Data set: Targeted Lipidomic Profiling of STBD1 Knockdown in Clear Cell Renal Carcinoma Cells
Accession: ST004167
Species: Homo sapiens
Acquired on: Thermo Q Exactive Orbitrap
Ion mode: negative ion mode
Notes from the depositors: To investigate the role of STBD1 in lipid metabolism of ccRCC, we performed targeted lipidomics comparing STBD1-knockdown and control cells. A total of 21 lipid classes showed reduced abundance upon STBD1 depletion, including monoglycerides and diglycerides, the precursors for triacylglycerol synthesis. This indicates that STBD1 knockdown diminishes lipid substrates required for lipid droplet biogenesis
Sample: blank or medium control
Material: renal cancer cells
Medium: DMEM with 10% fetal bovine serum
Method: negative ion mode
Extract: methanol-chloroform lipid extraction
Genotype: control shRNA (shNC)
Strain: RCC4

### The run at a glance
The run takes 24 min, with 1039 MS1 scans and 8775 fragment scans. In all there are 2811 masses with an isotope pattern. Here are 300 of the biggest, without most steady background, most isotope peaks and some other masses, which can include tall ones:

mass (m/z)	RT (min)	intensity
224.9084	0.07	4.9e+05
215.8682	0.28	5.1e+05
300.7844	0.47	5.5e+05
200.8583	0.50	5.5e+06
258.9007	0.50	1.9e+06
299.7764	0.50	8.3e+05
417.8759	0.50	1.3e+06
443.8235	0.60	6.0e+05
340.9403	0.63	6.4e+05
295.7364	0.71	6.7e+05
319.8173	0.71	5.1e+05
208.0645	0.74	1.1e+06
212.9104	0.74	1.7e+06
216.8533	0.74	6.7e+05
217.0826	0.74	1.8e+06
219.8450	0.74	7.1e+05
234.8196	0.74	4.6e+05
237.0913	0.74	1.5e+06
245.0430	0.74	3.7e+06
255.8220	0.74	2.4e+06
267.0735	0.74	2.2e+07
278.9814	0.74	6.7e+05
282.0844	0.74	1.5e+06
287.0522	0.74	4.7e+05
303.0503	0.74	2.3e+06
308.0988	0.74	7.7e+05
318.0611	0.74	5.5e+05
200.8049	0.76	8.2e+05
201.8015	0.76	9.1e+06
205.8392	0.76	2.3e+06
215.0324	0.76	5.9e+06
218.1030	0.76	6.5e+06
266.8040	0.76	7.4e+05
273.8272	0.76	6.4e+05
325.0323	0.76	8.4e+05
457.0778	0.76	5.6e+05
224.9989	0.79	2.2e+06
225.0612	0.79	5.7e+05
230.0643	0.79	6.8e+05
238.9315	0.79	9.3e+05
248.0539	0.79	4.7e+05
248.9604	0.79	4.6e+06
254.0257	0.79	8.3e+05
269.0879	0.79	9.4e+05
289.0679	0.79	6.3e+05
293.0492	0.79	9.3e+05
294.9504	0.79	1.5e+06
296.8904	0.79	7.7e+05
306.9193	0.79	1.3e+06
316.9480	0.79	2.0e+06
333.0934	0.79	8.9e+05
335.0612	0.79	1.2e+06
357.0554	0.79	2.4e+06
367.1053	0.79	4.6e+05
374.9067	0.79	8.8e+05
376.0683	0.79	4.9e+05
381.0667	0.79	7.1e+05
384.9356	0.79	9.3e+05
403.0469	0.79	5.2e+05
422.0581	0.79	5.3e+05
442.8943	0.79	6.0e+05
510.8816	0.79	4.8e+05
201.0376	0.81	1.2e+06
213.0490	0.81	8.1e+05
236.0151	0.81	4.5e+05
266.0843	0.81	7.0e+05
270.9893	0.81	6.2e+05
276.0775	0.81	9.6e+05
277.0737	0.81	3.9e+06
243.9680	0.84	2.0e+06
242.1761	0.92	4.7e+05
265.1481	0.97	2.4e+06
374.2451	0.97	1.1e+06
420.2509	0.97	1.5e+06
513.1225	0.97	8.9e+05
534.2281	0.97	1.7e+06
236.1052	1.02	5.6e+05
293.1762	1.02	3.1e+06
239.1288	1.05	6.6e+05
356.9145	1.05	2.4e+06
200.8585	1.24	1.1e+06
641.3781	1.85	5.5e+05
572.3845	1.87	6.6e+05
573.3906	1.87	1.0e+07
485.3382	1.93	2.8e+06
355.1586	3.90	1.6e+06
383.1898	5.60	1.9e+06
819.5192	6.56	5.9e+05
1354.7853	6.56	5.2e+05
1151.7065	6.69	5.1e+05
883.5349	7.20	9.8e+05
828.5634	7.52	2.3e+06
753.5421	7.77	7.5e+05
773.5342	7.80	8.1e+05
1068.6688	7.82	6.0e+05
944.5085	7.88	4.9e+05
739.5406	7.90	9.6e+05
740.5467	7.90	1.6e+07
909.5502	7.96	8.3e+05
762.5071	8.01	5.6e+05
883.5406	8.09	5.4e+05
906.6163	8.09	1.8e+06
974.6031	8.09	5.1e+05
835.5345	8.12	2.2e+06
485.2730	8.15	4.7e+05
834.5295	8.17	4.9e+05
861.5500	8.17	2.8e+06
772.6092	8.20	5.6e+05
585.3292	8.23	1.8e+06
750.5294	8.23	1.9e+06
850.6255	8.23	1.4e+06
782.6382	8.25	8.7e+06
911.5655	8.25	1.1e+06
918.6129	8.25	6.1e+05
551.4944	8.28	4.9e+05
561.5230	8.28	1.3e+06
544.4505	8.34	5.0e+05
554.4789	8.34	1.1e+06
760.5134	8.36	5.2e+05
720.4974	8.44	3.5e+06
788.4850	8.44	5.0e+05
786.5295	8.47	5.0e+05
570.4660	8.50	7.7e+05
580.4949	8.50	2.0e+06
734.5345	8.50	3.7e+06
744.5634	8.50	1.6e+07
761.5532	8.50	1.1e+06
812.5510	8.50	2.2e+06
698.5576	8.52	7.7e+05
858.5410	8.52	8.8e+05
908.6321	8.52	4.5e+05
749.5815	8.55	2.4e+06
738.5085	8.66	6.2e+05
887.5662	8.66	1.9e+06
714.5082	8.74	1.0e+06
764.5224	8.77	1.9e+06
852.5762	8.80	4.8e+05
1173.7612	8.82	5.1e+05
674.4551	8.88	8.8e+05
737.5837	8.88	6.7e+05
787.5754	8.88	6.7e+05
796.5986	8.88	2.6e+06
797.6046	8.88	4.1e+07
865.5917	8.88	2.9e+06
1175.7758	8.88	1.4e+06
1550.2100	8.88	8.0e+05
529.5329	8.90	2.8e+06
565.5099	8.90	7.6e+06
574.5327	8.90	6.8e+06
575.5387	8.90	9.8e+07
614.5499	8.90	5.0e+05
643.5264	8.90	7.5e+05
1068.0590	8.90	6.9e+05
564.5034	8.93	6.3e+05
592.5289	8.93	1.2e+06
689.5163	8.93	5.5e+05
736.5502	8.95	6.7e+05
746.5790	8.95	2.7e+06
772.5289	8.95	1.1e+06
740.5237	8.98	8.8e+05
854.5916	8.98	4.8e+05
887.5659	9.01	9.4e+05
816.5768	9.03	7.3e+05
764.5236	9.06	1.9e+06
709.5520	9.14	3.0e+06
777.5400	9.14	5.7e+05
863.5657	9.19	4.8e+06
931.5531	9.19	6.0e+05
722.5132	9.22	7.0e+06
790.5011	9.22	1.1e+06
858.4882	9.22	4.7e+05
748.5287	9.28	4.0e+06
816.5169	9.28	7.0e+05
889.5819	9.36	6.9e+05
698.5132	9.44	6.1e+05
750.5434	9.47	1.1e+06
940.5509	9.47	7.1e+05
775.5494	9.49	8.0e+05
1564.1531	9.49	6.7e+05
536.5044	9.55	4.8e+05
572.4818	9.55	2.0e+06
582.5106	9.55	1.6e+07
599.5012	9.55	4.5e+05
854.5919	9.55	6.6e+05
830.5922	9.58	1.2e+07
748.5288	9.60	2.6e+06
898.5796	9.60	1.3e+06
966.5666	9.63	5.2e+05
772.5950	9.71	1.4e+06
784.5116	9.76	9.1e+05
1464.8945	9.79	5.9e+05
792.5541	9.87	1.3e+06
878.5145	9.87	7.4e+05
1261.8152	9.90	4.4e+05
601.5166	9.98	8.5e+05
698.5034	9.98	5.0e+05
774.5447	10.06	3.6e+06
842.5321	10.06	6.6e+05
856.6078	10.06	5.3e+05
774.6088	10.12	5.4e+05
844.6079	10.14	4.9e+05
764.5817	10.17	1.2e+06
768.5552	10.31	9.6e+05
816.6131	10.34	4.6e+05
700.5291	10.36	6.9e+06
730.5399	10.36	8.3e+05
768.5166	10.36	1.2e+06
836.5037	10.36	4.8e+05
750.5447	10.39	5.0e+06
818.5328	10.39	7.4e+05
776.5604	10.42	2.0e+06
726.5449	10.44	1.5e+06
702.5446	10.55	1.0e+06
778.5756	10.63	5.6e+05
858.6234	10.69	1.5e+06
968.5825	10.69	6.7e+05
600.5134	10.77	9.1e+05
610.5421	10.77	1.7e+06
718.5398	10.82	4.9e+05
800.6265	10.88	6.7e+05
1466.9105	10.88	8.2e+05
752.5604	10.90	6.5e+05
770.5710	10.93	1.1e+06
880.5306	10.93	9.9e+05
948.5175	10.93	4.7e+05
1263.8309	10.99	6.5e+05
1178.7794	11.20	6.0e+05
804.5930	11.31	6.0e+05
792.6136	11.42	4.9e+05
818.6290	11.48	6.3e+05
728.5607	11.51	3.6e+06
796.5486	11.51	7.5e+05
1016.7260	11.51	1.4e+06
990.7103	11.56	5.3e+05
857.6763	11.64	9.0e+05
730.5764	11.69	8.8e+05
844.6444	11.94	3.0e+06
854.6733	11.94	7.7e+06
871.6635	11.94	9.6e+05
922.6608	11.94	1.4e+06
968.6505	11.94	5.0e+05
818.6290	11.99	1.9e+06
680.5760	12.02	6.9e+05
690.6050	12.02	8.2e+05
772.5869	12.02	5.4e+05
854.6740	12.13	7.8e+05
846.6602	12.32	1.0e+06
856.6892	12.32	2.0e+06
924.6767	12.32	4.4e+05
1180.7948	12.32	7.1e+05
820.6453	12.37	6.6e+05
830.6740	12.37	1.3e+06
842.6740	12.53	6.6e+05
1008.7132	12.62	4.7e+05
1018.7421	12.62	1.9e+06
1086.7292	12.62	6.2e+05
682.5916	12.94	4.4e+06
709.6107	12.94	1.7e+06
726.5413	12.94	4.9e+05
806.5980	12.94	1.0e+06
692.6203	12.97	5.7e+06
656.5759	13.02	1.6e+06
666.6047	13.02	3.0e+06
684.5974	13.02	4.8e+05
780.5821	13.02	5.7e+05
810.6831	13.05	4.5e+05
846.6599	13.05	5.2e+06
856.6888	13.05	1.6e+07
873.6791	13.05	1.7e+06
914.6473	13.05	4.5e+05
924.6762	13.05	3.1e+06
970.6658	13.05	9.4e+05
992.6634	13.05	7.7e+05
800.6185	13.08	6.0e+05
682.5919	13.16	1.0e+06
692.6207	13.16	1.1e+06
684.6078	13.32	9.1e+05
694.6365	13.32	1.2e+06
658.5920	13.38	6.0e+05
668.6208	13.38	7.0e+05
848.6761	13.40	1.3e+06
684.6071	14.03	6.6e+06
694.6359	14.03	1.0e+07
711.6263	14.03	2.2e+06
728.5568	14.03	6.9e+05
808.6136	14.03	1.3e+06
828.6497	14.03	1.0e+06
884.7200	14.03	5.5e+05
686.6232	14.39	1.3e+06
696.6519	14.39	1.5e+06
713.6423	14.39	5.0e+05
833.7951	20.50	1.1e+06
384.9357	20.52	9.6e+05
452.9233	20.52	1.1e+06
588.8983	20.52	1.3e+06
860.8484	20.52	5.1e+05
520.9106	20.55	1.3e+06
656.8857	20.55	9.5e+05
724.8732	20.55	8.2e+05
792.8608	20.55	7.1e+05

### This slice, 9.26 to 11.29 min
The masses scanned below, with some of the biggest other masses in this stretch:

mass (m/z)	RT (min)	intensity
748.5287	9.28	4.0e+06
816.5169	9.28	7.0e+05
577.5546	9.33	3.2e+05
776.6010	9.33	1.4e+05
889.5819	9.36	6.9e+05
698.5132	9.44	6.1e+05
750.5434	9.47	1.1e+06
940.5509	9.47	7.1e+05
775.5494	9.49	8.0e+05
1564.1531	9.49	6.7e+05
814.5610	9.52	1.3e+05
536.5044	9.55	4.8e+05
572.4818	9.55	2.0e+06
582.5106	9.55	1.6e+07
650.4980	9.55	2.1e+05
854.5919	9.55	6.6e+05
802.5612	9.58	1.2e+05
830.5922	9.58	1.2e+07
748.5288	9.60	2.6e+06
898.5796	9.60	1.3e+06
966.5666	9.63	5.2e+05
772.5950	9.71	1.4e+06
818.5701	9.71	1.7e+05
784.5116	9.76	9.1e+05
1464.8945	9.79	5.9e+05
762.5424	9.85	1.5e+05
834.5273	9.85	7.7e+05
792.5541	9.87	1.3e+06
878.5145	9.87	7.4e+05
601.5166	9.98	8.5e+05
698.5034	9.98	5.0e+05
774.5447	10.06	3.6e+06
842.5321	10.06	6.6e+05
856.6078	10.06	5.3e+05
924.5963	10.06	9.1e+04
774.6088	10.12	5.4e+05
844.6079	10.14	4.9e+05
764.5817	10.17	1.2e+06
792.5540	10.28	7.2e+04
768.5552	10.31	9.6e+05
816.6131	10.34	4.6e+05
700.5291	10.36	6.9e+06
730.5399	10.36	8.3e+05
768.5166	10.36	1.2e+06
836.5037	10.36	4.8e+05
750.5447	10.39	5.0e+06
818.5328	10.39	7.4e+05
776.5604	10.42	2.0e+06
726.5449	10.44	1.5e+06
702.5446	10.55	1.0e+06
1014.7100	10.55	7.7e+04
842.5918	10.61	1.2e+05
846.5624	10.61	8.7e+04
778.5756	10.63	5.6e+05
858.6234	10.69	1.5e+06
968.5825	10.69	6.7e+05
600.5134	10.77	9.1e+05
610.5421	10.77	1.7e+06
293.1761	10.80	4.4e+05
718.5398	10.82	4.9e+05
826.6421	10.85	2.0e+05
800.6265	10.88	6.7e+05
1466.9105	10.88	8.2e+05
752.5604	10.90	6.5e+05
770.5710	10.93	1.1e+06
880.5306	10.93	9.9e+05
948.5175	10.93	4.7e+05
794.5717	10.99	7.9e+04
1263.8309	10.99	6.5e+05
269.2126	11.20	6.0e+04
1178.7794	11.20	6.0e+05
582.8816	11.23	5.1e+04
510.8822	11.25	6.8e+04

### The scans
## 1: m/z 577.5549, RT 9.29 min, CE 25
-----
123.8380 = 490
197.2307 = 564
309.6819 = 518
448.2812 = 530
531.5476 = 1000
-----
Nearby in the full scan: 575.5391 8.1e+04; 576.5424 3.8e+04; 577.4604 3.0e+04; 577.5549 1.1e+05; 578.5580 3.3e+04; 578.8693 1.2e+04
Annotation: Reads as inorganic or metal-containing ion.

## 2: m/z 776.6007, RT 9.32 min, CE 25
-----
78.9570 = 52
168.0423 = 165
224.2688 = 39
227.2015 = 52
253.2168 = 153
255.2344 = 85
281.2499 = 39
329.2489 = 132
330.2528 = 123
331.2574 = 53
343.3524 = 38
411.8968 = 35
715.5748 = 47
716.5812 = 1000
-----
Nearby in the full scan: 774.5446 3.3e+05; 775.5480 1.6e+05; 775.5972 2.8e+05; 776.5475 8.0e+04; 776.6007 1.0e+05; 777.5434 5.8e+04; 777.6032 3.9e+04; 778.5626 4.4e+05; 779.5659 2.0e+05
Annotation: Ion formula C42H84N2O8P-; adduct and structure open. What was isolated is the M+1 isotope of that ion.

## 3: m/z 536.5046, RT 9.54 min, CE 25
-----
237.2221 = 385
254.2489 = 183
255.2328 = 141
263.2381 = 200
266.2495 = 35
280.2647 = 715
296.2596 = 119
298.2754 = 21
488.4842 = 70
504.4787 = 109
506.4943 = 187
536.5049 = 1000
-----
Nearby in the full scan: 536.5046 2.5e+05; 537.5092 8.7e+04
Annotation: Lipid Cer 34:1;O2 (C34H67NO3, [M-H]-), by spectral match. Class: ceramide.
Peak assignments:
- 237.2221 = C16H29O-
- 254.2489 = C16H32NO-
- 255.2328 = C16H31O2-
- 263.2381 = C18H31O-
- 280.2647 = C18H34NO-
- 296.2596 = C18H34NO2-
- 488.4842 = C33H62NO-
- 504.4787 = C33H62NO2-
- 506.4943 = C33H64NO2-
- 536.5049 = precursor

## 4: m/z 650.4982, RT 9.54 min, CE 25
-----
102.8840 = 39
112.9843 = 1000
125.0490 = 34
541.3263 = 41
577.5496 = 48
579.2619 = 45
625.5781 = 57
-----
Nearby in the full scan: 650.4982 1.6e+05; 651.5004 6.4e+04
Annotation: Comes out with scan 3, and the two masses fit one molecule, C34H67NO3, as [M-H]- there and [M+CF3COO]- here. That would make the ion C36H67F3NO5-.

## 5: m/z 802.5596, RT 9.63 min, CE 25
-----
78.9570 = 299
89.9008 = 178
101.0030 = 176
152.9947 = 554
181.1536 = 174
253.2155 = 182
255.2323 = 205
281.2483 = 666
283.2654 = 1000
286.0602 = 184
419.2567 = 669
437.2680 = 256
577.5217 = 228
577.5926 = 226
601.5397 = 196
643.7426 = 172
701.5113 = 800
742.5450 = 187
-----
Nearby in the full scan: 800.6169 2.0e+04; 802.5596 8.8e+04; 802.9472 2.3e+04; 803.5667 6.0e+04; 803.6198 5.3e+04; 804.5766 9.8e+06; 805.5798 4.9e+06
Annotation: Ion formula C43H81NO10P-; adduct and structure open. Class: Glycerophospholipids.
Peak assignments:
- 255.2323 = C16H31O2-
- 281.2483 = C18H33O2-
- 286.0602 = C12H15O6P-•
- 419.2567 = C21H40O6P-
- 437.2680 = C21H42O7P-
- 577.5217 = C37H69O4-
- 577.5926 = C39H77O2-
- 601.5397 = C36H73O6-
- 701.5113 = C39H74O8P-

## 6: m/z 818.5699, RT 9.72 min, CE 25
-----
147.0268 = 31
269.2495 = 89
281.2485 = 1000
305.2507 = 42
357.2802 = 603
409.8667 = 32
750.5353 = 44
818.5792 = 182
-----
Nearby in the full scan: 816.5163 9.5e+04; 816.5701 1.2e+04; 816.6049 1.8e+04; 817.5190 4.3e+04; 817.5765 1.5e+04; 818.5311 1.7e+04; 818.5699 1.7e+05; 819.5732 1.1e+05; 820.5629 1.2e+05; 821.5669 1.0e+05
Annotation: Ion formula probably C47H81NO8P-.
Peak assignments:
- 269.2495 = C17H33O2-
- 281.2485 = C18H33O2-
- 357.2802 = C24H37O2-
- 818.5792 = precursor

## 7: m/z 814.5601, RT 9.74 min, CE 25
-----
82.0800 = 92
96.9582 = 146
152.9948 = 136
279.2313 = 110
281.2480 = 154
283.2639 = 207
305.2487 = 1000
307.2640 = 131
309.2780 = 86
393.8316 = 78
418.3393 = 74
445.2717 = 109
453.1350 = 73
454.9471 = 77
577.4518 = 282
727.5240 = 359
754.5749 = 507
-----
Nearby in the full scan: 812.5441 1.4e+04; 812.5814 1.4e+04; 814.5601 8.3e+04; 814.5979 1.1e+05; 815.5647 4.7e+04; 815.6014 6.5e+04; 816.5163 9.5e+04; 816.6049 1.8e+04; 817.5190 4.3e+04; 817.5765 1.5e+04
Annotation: Probably PS 38:2, C44H82NO10P, as [M-H]-. The spectrum may be mixed.
Peak assignments:
- 281.2480 = C18H33O2-
- 283.2639 = C18H35O2-
- 305.2487 = C20H33O2-
- 307.2640 = C20H35O2-
- 445.2717 = C23H42O6P-

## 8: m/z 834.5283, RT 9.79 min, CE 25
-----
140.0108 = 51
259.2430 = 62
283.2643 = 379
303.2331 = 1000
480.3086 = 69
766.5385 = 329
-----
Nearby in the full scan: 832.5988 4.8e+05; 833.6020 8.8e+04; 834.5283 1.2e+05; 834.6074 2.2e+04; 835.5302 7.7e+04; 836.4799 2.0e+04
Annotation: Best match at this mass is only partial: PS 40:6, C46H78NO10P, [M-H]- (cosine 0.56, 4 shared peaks).

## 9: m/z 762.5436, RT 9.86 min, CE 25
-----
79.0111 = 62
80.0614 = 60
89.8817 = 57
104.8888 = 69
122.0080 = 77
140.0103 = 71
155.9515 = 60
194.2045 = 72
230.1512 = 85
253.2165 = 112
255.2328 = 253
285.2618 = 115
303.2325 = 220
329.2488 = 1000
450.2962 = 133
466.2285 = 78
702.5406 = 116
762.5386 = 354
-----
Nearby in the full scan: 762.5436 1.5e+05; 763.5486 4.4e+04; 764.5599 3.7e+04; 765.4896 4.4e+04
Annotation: Ion formula probably C44H77NO7P-.
Peak assignments:
- 253.2165 = C16H29O2-
- 255.2328 = C16H31O2-
- 303.2325 = C20H31O2-
- 329.2488 = C22H33O2-
- 762.5386 = precursor

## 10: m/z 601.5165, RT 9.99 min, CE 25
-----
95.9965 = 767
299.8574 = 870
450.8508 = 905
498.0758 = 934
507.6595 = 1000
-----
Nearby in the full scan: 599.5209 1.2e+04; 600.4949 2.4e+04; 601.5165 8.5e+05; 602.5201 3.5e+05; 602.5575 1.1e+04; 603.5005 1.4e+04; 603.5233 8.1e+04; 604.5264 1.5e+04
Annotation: Reads as inorganic or metal-containing ion.

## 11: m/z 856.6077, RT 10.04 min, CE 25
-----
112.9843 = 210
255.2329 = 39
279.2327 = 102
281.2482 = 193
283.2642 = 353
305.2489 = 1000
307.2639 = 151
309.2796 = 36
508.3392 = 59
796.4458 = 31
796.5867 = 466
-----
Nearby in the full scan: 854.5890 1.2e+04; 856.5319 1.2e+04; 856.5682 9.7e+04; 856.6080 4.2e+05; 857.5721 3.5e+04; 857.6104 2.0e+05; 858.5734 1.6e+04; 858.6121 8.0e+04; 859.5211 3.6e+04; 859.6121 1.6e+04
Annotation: phosphatidylcholine; PC 38:3; C46H86NO8P; [M+HCOO]-.
Peak assignments:
- 279.2327 = C18H31O2-
- 281.2482 = C18H33O2-
- 283.2642 = C18H35O2-
- 305.2489 = C20H33O2-
- 307.2639 = C20H35O2-
- 796.5867 = C45H83NO8P-

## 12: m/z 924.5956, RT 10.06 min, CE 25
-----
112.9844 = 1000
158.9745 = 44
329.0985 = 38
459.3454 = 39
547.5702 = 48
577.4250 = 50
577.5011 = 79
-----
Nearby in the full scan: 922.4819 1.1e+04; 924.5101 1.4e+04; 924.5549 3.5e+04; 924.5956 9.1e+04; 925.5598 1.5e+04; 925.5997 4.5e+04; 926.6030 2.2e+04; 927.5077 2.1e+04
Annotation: Comes out with scan 11, and together they fit one molecule, C46H86NO8P, as [M+HCOO]- there and [M+HCOO+HCOONa]- here. That would make the ion C48H88NNaO12P-.

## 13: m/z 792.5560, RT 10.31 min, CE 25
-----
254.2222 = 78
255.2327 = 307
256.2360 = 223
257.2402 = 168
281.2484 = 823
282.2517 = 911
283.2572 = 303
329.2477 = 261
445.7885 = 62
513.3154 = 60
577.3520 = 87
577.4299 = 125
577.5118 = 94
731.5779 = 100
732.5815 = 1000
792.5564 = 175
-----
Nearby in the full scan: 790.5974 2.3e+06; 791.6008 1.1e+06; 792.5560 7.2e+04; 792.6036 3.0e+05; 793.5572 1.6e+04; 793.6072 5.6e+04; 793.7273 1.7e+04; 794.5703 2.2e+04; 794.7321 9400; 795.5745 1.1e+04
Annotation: Ion formula probably C45H79NO8P-. The spectrum may be mixed.

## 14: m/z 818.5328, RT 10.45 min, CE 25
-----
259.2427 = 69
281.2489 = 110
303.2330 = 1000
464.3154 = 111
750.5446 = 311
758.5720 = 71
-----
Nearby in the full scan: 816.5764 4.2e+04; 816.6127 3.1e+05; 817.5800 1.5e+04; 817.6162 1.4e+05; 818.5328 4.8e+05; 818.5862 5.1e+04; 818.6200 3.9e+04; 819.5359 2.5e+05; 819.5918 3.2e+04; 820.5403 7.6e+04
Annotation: Probably PE O-38:5, C43H78NO7P, as [M-H+HCOONa]-. This ion alone may not settle the call.
Peak assignments:
- 259.2427 = C19H31-
- 281.2489 = C18H33O2-
- 303.2330 = C20H31O2-
- 750.5446 = C43H77NO7P-

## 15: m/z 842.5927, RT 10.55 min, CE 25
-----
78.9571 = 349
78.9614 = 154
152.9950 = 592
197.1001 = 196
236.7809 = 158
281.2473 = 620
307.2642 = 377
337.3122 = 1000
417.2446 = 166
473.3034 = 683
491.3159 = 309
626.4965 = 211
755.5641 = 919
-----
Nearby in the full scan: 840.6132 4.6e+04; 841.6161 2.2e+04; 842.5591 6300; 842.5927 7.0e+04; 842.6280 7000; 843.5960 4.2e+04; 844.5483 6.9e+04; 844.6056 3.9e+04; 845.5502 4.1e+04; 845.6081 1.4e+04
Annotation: Ion formula C46H85NO10P-; adduct and structure open.

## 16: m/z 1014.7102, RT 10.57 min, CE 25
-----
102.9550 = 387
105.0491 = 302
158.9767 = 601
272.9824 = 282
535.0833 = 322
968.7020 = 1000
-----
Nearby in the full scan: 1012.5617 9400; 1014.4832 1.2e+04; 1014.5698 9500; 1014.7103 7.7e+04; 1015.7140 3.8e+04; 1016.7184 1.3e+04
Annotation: Ion formula probably C55H100NO15-.

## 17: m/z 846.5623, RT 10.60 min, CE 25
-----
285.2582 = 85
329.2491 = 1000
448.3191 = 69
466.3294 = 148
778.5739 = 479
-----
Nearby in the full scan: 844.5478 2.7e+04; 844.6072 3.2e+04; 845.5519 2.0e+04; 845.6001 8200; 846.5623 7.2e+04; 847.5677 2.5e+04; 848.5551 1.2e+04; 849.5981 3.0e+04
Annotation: A weak lead: PE O-40:5, C45H82NO7P, [M-H+HCOONa]-. This ion alone may not settle the call.
Peak assignments:
- 285.2582 = C21H33-
- 329.2491 = C22H33O2-

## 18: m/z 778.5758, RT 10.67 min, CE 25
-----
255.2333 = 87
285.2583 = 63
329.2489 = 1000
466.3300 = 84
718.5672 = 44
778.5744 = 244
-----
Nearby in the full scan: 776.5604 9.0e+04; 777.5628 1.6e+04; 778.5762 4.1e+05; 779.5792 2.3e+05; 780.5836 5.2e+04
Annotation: Appears at about the same time as scan 17, and together they fit one molecule, C45H82NO7P, as [M-H+HCOONa]- there and [M-H]- here. A weak lead: PE O-40:5, C45H82NO7P, [M-H]-.
Peak assignments:
- 255.2333 = C16H31O2-
- 285.2583 = C21H33-
- 329.2489 = C22H33O2-
- 466.3300 = C23H49NO6P-
- 778.5744 = precursor

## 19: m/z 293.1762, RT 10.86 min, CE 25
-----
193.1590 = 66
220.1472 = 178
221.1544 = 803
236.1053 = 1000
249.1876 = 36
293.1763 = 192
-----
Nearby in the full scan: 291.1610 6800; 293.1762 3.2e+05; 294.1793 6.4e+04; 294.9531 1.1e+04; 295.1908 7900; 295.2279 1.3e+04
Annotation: Ion formula C17H25O4-; adduct and structure open.
Peak assignments:
- 193.1590 = C13H21O-
- 220.1472 = C14H20O2-•
- 221.1544 = C14H21O2-
- 236.1053 = C13H16O4-•
- 293.1763 = precursor

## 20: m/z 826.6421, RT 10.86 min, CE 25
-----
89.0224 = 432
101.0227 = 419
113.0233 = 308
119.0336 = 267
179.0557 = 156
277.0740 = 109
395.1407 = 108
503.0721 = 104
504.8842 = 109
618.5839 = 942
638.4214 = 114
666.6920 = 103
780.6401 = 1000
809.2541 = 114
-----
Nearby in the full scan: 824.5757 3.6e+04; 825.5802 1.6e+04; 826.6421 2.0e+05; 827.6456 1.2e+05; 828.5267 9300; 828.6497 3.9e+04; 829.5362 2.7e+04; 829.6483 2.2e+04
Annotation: Ion formula C47H88NO10-; adduct and structure open.

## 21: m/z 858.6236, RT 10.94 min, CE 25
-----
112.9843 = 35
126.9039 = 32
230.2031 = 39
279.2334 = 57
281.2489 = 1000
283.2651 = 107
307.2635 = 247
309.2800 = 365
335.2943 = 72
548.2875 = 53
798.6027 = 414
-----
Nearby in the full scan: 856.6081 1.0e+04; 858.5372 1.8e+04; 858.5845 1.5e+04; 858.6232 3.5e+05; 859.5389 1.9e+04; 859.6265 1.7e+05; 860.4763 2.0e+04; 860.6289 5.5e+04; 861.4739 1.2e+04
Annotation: The fragments point to phosphatidylcholine: PC 18:1_20:1, C46H88NO8P, [M+HCOO]-.
Peak assignments:
- 279.2334 = C18H31O2-
- 281.2489 = C18H33O2-
- 283.2651 = C18H35O2-
- 307.2635 = C20H35O2-
- 309.2800 = C20H37O2-
- 798.6027 = C45H85NO8P-

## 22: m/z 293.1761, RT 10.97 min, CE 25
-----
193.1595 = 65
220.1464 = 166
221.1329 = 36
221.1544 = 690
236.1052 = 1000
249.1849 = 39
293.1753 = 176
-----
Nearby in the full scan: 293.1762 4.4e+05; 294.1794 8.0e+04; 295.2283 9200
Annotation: Ion formula C17H25O4-; adduct and structure open.
Peak assignments:
- 193.1595 = C13H21O-
- 220.1464 = C14H20O2-•
- 221.1544 = C14H21O2-
- 236.1052 = C13H16O4-•
- 293.1753 = precursor

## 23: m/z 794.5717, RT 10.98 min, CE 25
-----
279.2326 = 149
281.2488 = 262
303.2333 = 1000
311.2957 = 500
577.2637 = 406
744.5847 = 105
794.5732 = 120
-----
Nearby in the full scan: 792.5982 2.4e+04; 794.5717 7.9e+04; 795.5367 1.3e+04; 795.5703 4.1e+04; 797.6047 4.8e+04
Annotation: Ion formula C45H81NO8P-; adduct and structure open. Class: Glycerophospholipids.
Peak assignments:
- 279.2326 = C18H31O2-
- 281.2488 = C18H33O2-
- 303.2333 = C20H31O2-
- 311.2957 = C20H39O2-
- 794.5732 = precursor

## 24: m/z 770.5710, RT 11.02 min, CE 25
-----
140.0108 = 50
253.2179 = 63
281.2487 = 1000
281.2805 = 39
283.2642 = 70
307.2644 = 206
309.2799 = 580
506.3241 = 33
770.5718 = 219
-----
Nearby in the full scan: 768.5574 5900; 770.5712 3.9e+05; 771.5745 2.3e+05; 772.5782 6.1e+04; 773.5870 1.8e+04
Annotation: PE 18:1_20:1, C43H82NO8P, [M-H]-; phosphatidylethanolamine by its class-specific fragments. Double-bond positions are not determined.
Peak assignments:
- 253.2179 = C16H29O2-
- 281.2487 = C18H33O2-
- 283.2642 = C18H35O2-
- 307.2644 = C20H35O2-
- 309.2799 = C20H37O2-
- 770.5718 = precursor

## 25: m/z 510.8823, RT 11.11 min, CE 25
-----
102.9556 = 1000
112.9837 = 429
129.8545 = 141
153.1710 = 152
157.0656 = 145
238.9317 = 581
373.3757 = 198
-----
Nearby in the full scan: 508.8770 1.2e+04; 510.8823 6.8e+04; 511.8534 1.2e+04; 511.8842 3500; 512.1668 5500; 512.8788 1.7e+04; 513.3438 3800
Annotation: Reads as inorganic or metal-containing ion.

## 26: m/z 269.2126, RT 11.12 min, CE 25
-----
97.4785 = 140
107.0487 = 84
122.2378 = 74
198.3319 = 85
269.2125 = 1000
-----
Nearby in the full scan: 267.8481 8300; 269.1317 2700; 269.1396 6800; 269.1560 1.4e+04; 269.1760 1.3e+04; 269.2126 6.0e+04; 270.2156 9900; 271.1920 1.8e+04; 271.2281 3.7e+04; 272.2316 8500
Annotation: Ion formula probably C16H29O3-. This scan alone may not settle the call.

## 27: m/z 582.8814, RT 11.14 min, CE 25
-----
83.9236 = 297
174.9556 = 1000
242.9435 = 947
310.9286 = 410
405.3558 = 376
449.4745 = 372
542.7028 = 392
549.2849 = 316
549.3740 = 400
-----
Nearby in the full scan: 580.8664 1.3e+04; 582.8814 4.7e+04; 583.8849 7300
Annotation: Reads as inorganic or metal-containing ion.

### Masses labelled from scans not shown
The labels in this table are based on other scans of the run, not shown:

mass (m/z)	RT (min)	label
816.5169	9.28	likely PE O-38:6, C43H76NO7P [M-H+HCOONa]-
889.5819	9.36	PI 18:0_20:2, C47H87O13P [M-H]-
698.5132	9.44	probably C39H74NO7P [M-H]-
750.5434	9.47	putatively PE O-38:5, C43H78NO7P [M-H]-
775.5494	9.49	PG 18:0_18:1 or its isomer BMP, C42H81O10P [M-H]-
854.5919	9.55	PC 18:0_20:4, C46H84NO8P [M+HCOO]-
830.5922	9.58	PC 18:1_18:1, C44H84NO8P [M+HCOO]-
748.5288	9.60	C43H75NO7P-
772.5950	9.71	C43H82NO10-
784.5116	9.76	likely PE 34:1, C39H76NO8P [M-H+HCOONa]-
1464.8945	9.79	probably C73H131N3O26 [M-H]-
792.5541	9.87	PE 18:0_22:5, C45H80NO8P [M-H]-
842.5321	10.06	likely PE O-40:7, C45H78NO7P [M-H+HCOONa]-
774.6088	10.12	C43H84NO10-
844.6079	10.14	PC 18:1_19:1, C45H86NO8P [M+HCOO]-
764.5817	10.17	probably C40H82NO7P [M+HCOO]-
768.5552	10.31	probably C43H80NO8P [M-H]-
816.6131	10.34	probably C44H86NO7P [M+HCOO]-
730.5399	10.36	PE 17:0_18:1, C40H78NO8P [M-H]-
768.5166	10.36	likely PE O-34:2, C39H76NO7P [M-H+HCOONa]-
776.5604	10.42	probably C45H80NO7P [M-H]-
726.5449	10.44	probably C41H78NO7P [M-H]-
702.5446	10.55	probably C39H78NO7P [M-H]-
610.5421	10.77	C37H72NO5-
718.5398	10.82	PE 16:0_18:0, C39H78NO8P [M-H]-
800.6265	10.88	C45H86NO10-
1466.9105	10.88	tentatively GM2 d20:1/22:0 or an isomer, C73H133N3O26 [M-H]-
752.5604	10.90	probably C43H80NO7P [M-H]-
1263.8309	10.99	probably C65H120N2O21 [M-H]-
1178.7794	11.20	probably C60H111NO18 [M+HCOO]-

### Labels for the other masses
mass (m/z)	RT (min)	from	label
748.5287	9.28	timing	probably [M-H]- of the molecule that gives 816.5169 (likely PE O-38:6)
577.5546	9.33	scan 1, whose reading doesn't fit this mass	unknown
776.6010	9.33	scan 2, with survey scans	probably an isotope peak of 775.5975
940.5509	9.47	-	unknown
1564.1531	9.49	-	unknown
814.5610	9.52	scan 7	likely PS 38:2, C44H82NO10P [M-H]- (the spectrum may be mixed)
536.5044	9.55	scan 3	putatively Cer 34:1;O2, C34H67NO3 [M-H]-
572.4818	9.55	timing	probably [M+Cl]- of the molecule that gives 536.5044 (putatively Cer 34:1;O2)
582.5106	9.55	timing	probably [M+HCOO]- of the molecule that gives 536.5044 (putatively Cer 34:1;O2)
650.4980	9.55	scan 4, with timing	probably [M+CF3COO]- of the molecule that gives 536.5044 (putatively Cer 34:1;O2)
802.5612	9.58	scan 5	C43H81NO10P-
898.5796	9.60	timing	probably [M+HCOO+HCOONa]- of the molecule that gives 830.5922 (PC 18:1_18:1)
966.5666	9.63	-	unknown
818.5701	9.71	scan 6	tentatively C47H81NO8P-
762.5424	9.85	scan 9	tentatively C44H77NO7P-
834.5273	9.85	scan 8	unknown
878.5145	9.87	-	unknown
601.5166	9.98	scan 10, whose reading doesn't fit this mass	unknown
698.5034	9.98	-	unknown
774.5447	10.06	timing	probably [M-H]- of the molecule that gives 842.5321 (likely PE O-40:7)
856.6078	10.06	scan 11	PC 38:3, C46H86NO8P [M+HCOO]-
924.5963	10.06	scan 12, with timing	probably [M+HCOO+HCOONa]- of the molecule that gives 856.6078 (PC 38:3)
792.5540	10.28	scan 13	tentatively C45H79NO8P- (the spectrum may be mixed)
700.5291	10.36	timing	probably [M-H]- of the molecule that gives 768.5166 (likely PE O-34:2)
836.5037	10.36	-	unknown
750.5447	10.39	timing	probably [M-H]- of the molecule that gives 818.5328 (likely PE O-38:5)
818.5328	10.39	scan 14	likely PE O-38:5, C43H78NO7P [M-H+HCOONa]-
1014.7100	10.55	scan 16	tentatively C55H100NO15-
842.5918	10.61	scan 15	probably C46H85NO10P-
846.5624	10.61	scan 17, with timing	probably [M-H+HCOONa]- of the molecule that gives 778.5756 (tentatively PE O-40:5)
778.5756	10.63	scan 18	tentatively PE O-40:5, C45H82NO7P [M-H]-
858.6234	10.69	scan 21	PC 18:1_20:1, C46H88NO8P [M+HCOO]-
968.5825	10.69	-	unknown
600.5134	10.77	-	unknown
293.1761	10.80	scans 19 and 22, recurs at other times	C17H25O4- (perhaps background, or a peak's tail)
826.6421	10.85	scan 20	probably C47H88NO10-
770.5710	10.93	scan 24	PE 18:1_20:1, C43H82NO8P [M-H]-
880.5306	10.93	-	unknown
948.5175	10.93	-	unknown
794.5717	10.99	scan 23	C45H81NO8P-
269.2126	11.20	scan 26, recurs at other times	tentatively C16H29O3- (perhaps background, or a peak's tail)
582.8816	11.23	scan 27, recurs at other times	probably an inorganic or metal-containing ion (perhaps background, or a peak's tail)
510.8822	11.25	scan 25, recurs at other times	probably an inorganic or metal-containing ion (perhaps background, or a peak's tail)

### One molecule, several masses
- At 9.28 min, 2 masses probably come from one molecule, likely PE O-38:6 (C43H76NO7P): 816.5169 [M-H+HCOONa]- and 748.5287 [M-H]-.
- At 9.55 min, 4 masses probably come from one molecule, putatively Cer 34:1;O2 (C34H67NO3): 536.5044 [M-H]-, 582.5106 [M+HCOO]-, 572.4818 [M+Cl]- and 650.4980 [M+CF3COO]-.
- At 9.58 min, 2 masses probably come from one molecule, PC 18:1_18:1 (C44H84NO8P): 830.5922 [M+HCOO]- and 898.5796 [M+HCOO+HCOONa]-.
- At 10.06 min, 2 masses probably come from one molecule, PC 38:3 (C46H86NO8P): 856.6078 [M+HCOO]- and 924.5963 [M+HCOO+HCOONa]-.
- At 10.06 min, 2 masses probably come from one molecule, likely PE O-40:7 (C45H78NO7P): 842.5321 [M-H+HCOONa]- and 774.5447 [M-H]-.
- At 10.36 min, 2 masses probably come from one molecule, likely PE O-34:2 (C39H76NO7P): 768.5166 [M-H+HCOONa]- and 700.5291 [M-H]-.
- At 10.39 min, 2 masses probably come from one molecule, likely PE O-38:5 (C43H78NO7P): 818.5328 [M-H+HCOONa]- and 750.5447 [M-H]-.
- At 10.63 min, 2 masses probably come from one molecule, tentatively PE O-40:5 (C45H82NO7P): 778.5756 [M-H]- and 846.5624 [M-H+HCOONa]-.